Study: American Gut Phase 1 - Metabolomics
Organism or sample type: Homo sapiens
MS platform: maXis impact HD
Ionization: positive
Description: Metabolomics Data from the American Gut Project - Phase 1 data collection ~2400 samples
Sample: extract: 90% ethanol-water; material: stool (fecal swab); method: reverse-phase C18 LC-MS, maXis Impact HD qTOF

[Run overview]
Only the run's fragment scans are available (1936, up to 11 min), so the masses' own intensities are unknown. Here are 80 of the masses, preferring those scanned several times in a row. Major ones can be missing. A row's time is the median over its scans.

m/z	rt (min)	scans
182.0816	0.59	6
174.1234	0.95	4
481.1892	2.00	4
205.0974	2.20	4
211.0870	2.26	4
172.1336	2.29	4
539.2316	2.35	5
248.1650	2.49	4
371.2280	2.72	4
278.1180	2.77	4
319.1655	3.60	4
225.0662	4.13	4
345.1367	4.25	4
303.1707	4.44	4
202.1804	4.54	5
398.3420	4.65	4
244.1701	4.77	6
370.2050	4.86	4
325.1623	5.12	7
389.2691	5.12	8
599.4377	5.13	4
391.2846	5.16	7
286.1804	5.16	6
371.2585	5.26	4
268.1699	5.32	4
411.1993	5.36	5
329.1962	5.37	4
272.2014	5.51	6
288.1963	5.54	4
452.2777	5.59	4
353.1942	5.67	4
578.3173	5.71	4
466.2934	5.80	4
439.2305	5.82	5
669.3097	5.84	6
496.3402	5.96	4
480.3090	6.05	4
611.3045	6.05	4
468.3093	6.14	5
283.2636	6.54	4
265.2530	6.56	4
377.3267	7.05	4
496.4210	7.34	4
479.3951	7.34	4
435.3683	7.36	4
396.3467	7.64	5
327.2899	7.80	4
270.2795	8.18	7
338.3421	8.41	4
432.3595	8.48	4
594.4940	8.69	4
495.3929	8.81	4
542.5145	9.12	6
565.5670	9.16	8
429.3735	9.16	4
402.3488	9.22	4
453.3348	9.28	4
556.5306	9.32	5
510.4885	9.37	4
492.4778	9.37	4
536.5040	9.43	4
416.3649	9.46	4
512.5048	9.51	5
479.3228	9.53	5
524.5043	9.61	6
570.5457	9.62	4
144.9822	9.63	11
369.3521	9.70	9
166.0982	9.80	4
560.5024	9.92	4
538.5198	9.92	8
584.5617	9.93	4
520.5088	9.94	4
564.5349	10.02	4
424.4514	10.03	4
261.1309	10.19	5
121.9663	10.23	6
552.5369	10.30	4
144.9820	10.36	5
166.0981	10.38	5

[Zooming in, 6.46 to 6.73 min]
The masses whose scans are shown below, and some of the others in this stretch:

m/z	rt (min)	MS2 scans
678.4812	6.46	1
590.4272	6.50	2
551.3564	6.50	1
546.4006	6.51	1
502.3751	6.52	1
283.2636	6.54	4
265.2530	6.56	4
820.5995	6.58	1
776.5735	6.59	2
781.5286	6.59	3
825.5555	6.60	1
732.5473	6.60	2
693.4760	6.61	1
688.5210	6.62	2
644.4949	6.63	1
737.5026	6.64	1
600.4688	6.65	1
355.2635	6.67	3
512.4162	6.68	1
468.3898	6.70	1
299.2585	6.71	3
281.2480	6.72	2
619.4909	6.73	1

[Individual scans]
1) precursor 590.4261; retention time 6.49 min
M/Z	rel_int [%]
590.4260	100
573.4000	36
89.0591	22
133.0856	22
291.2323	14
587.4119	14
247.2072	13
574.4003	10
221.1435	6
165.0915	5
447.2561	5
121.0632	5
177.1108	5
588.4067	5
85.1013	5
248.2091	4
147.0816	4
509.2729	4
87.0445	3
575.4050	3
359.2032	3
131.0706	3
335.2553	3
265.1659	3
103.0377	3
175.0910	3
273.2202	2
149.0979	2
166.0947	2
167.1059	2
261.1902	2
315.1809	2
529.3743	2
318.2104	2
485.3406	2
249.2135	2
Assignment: Tentatively CCCCCCCCCc1ccc(OCCOCCOCCOCCOCCOCCOCCOCCO)cc1 (C31H56O9, [M+NH4]+). This scan alone may not settle the call.
Chance of each structure for C31H56O9 [M+NH4]+:
- CCCCCCCCCc1ccc(OCCOCCOCCOCCOCCOCCOCCOCCO)cc1 (66%)
- other (34%)
Annotated peaks:
- 85.1013 C6H13+
- 87.0445 C4H7O2+
- 131.0706 C6H11O3+
- 147.0816 C10H11O+
- 165.0915 C10H13O2+
- 167.1059 C10H15O2+
- 291.2323 C19H31O2+
- 315.1809 C16H27O6+
- 529.3743 C29H53O8+ (C2H7NO lost)
- 573.4000 C31H57O9+ (NH3 lost)
- 590.4260 precursor

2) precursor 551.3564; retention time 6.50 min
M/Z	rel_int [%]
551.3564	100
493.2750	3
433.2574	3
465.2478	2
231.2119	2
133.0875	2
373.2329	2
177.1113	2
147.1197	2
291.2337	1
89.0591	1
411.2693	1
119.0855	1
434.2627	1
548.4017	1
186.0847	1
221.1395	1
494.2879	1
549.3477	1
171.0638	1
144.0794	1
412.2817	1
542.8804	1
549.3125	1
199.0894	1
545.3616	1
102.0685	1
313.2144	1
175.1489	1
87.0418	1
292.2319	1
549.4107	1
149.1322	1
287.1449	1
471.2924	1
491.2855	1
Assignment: Ion formula probably C31H51O8+. This scan alone may not settle the call.

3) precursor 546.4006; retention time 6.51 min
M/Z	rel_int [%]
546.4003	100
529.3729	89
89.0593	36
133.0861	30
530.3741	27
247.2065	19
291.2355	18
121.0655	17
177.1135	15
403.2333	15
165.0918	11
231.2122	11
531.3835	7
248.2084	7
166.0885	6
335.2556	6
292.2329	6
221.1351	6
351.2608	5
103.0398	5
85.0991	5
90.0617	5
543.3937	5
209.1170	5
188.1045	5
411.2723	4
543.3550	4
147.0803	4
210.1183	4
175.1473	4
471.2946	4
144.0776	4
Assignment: Likely formula C29H52O8 ([M+NH4]+, ion C29H56NO8+).
Chance of each structure for C29H52O8 [M+NH4]+:
- CCCCCCC(C)(C)c1ccc(OCCOCCOCCOCCOCCOCCOCCO)cc1 (21%)
- CCCCCCCCCc1ccc(OCCOCCOCCOCCOCCOCCOCCO)cc1 (12%)
- other (67%)
Annotated peaks:
- 103.0398 C4H7O3+
- 121.0655 C8H9O+
- 147.0803 C10H11O+
- 165.0918 C10H13O2+
- 175.1473 C13H19+
- 209.1170 C12H17O3+
- 247.2065 C17H27O+
- 403.2333 C20H35O8+
- 529.3729 C29H53O8+ (NH3 lost)
- 546.4003 precursor

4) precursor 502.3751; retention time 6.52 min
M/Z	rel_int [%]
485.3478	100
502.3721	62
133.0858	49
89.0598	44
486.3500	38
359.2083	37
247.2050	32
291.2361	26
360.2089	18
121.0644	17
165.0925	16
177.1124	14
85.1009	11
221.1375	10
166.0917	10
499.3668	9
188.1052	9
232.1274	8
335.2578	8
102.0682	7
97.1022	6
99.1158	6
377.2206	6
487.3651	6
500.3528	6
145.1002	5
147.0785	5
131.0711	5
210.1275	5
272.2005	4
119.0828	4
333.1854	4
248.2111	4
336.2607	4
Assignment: Likely formula C27H48O7 ([M+NH4]+, ion C27H52NO7+).
Chance of each structure for C27H48O7 [M+NH4]+:
- CCCCCCC(C)(C)c1ccc(OCCOCCOCCOCCOCCOCCO)cc1 (13%)
- CCCCCCCCCc1ccc(OCCOCCOCCOCCOCCOCCO)cc1 (12%)
- other (75%)
Annotated peaks:
- 85.1009 C6H13+
- 97.1022 C7H13+
- 121.0644 C8H9O+
- 131.0711 C6H11O3+
- 210.1275 C15H16N+
- 247.2050 C17H27O+
- 272.2005 C18H26NO+
- 485.3478 C27H49O7+ (NH3 lost)
- 502.3721 precursor

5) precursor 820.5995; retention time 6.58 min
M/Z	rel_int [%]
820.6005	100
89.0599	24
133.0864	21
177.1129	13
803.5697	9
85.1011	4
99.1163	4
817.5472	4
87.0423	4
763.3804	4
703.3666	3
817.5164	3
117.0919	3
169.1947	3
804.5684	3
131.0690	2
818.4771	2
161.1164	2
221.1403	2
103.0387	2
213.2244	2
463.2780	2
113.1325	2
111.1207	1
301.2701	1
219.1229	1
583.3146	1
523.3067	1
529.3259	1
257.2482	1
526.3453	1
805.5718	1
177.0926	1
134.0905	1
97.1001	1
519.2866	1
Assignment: Likely formula C40H82O15 ([M+NH4]+, ion C40H86NO15+). Class: Organooxygen compounds.
Chance of each structure for C40H82O15 [M+NH4]+:
- CCCCCCCCCCCCOCCOCCOCCOCCOCCOCCOCCOCCOCCOCCOCCOCCOCCOCCO (44%)
- other (56%)
Annotated peaks:
- 85.1011 C6H13+
- 89.0599 C4H9O2+
- 99.1163 C7H15+
- 103.0387 C4H7O3+
- 113.1325 C8H17+
- 117.0919 C6H13O2+
- 161.1164 C8H17O3+
- 169.1947 C12H25+
- 177.1129 C8H17O4+
- 219.1229 C10H19O5+
- 257.2482 C16H33O2+
- 804.5684 C39H82NO15+ (CH4 lost)
- 820.6005 precursor

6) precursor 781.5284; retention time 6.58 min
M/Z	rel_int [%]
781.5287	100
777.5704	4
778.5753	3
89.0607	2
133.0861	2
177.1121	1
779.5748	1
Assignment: Ion formula probably C38H78NaO14+. This ion alone may not settle the call.

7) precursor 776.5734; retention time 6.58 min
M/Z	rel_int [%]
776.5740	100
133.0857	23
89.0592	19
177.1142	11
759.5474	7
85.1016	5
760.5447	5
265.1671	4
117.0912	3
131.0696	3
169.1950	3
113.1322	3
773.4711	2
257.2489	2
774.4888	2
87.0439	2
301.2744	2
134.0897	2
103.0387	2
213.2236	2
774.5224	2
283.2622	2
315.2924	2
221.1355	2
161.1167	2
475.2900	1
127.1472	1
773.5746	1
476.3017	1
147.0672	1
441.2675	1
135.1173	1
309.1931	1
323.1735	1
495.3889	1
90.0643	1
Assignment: Ion formula probably C38H82NO14+. Class: Organooxygen compounds.
Annotated peaks:
- 85.1016 C6H13+
- 87.0439 C4H7O2+
- 89.0592 C4H9O2+
- 103.0387 C4H7O3+
- 113.1322 C8H17+
- 117.0912 C6H13O2+
- 131.0696 C6H11O3+
- 135.1173 C10H15+
- 161.1167 C8H17O3+
- 169.1950 C12H25+
- 177.1142 C11H15NO+•
- 265.1671 C15H23NO3+•
- 301.2744 C18H37O3+
- 495.3889 C26H55O8+
- 759.5474 C38H79O14+ (NH3 lost)
- 760.5447 C37H78NO14+ (CH4 lost)
- 776.5740 precursor

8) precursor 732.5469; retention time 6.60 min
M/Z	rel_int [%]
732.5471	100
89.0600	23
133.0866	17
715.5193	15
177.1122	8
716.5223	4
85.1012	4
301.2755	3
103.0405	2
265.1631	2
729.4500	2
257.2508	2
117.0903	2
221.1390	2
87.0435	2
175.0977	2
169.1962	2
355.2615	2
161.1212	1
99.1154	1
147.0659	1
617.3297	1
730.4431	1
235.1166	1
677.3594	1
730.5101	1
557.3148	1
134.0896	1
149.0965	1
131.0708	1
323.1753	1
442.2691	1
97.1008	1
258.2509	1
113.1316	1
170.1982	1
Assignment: Tentatively CCCCCCCCCCCCOCCOCCOCCOCCOCCOCCOCCOCCOCCOCCOCCOCCO or a related isomer (C36H74O13, [M+NH4]+). Class: Organooxygen compounds.
Chance of each structure for C36H74O13 [M+NH4]+:
- CCCCCCCCCCCCOCCOCCOCCOCCOCCOCCOCCOCCOCCOCCOCCOCCO (42%)
- other (58%)
Annotated peaks:
- 85.1012 C6H13+
- 87.0435 C4H7O2+
- 89.0600 C4H9O2+
- 97.1008 C7H13+
- 113.1316 C8H17+
- 117.0903 C6H13O2+
- 131.0708 C6H11O3+
- 147.0659 C6H11O4+
- 149.0965 C10H13O+
- 169.1962 C12H25+
- 177.1122 C8H17O4+
- 221.1390 C10H21O5+
- 301.2755 C21H35N+•
- 715.5193 C36H75O13+ (NH3 lost)
- 732.5471 precursor

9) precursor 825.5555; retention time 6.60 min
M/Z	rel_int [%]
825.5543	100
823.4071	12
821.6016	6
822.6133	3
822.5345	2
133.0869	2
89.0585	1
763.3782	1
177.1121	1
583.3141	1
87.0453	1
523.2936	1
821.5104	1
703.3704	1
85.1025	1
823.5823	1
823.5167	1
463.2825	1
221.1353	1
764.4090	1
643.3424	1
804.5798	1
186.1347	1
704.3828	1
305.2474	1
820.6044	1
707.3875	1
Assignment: Elutes with scan 5, and together they fit one molecule, C40H82O15, as [M+NH4]+ there and [M+Na]+ here. So this ion is probably C40H82NaO15+.

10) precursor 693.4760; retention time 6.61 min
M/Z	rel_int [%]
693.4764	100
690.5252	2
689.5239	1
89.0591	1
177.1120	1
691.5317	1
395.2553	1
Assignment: Ion formula probably C36H69O12+. This scan alone may not settle the call.

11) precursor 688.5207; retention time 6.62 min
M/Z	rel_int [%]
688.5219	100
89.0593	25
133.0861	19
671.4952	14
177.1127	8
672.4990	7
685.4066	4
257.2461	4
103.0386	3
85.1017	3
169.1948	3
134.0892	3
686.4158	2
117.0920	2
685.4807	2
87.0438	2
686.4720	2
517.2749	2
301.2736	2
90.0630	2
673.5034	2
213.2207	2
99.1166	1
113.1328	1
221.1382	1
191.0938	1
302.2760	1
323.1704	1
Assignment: Likely formula C34H70O12 ([M+NH4]+, ion C34H74NO12+). Class: Organooxygen compounds.
Chance of each structure for C34H70O12 [M+NH4]+:
- CCCCCCCCCCCCOCCOCCOCCOCCOCCOCCOCCOCCOCCOCCOCCO (48%)
- other (52%)
Annotated peaks:
- 85.1017 C6H13+
- 87.0438 C4H7O2+
- 89.0593 C4H9O2+
- 99.1166 C7H15+
- 103.0386 C4H7O3+
- 113.1328 C8H17+
- 117.0920 C6H13O2+
- 169.1948 C12H25+
- 177.1127 C8H17O4+
- 213.2207 C14H29O+
- 221.1382 C10H21O5+
- 301.2736 C18H37O3+
- 323.1704 C14H27O8+
- 671.4952 C34H71O12+ (NH3 lost)
- 688.5219 precursor

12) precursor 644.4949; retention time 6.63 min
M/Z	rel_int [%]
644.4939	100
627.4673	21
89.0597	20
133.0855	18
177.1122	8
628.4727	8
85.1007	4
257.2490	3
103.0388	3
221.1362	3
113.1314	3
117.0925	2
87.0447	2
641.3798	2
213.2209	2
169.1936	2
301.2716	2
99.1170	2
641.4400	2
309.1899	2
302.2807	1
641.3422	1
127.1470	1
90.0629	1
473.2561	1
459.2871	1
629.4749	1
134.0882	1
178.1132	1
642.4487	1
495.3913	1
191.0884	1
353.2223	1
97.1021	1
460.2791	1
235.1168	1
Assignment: Tentatively CCCCCCCCCCCCOCCOCCOCCOCCOCCOCCOCCOCCOCCOCCO or a related isomer (C32H66O11, [M+NH4]+). Class: Organooxygen compounds.
Annotated peaks:
- 85.1007 C6H13+
- 87.0447 C4H7O2+
- 89.0597 C4H9O2+
- 97.1021 C7H13+
- 99.1170 C7H15+
- 103.0388 C4H7O3+
- 177.1122 C8H17O4+
- 213.2209 C14H29O+
- 309.1899 C14H29O7+
- 495.3913 C26H55O8+
- 627.4673 C32H67O11+ (NH3 lost)
- 644.4939 precursor

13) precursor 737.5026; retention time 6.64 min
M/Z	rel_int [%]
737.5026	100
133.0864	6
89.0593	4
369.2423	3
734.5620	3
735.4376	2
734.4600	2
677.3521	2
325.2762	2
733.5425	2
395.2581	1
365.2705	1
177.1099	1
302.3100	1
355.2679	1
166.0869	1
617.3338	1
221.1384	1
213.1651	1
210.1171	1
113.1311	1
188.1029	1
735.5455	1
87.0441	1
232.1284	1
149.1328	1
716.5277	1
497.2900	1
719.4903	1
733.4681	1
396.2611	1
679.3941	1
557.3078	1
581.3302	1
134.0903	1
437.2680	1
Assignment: Appears at about the same time as scan 8, and the two masses fit one molecule, C36H74O13, as [M+NH4]+ there and [M+Na]+ here. So this ion is probably C36H74NaO13+.

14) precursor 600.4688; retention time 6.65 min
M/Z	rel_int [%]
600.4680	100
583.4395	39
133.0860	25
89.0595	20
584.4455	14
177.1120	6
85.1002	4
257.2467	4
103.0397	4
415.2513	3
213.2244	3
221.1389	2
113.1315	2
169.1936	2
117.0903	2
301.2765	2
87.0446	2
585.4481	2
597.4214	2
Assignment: Tentatively Polidocanol, CCCCCCCCCCCCOCCOCCOCCOCCOCCOCCOCCOCCOCCO or a related isomer (C30H62O10, [M+NH4]+).

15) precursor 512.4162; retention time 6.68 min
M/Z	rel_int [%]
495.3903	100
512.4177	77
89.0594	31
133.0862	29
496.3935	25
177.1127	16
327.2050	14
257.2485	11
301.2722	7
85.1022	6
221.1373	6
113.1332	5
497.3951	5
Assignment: Tentatively Dodecylheptaglycol, CCCCCCCCCCCCOCCOCCOCCOCCOCCOCCOCCO or a related isomer (C26H54O8, [M+NH4]+). Class: Organooxygen compounds.
Annotated peaks:
- 85.1022 C6H13+
- 89.0594 C4H9O2+
- 113.1332 C8H17+
- 177.1127 C8H17O4+
- 257.2485 C16H33O2+
- 495.3903 C26H55O8+ (NH3 lost)
- 512.4177 precursor

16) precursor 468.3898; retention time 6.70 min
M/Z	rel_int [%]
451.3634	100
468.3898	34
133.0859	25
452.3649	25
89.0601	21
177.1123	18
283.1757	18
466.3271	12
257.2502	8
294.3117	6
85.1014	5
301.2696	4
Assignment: Tentatively Hexaethylene glycol monododecyl ether, CCCCCCCCCCCCOCCOCCOCCOCCOCCOCCO or a related isomer (C24H50O7, [M+NH4]+). Class: Organooxygen compounds.
Annotated peaks:
- 85.1014 C6H13+
- 283.1757 C12H27O7+
- 451.3634 C24H51O7+ (NH3 lost)
- 468.3898 precursor

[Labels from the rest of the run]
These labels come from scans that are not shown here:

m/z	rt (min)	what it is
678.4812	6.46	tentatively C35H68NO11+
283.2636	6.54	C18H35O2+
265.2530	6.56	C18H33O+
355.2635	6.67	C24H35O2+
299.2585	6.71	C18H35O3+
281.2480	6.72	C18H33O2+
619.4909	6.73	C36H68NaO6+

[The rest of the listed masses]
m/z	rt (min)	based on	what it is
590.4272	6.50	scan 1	tentatively CCCCCCCCCc1ccc(OCCOCCOCCOCCOCCOCCOCCOCCO)cc1, C31H56O9 [M+NH4]+, usually a lab contaminant
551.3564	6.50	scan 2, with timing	tentatively C31H51O8+, though it may just be [M+Na]+ of the molecule that gives 546.4006 (C29H52O8)
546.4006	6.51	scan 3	probably C29H52O8 [M+NH4]+
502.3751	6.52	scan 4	probably C27H48O7 [M+NH4]+
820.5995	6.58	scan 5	probably C40H82O15 [M+NH4]+
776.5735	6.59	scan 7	tentatively C38H82NO14+
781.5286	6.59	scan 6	tentatively C38H78NaO14+
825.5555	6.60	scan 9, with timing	probably [M+Na]+ of the molecule that gives 820.5995 (C40H82O15)
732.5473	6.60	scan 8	tentatively CCCCCCCCCCCCOCCOCCOCCOCCOCCOCCOCCOCCOCCOCCOCCOCCO or an isomer, C36H74O13 [M+NH4]+, usually a lab contaminant
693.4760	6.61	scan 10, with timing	tentatively C36H69O12+, though it may just be [M+Na]+ of the molecule that gives 688.5210 (C34H70O12)
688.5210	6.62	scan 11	probably C34H70O12 [M+NH4]+
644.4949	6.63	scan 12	tentatively CCCCCCCCCCCCOCCOCCOCCOCCOCCOCCOCCOCCOCCOCCO or an isomer, C32H66O11 [M+NH4]+, usually a lab contaminant
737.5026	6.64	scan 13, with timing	probably [M+Na]+ of the molecule that gives 732.5473 (C36H74O13), usually a lab contaminant
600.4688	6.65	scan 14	tentatively Polidocanol or an isomer, C30H62O10 [M+NH4]+, usually a lab contaminant
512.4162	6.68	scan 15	tentatively Dodecylheptaglycol or an isomer, C26H54O8 [M+NH4]+, usually a lab contaminant
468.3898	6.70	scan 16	tentatively Hexaethylene glycol monododecyl ether or an isomer, C24H50O7 [M+NH4]+, usually a lab contaminant

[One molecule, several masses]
- At 6.58 min, 2 masses probably come from one molecule, C40H82O15: 820.5995 [M+NH4]+ and 825.5555 [M+Na]+.
- At 6.60 min, 2 masses probably come from one molecule, tentatively CCCCCCCCCCCCOCCOCCOCCOCCOCCOCCOCCOCCOCCOCCOCCOCCO or an isomer (C36H74O13), usually a lab contaminant: 732.5473 [M+NH4]+ and 737.5026 [M+Na]+.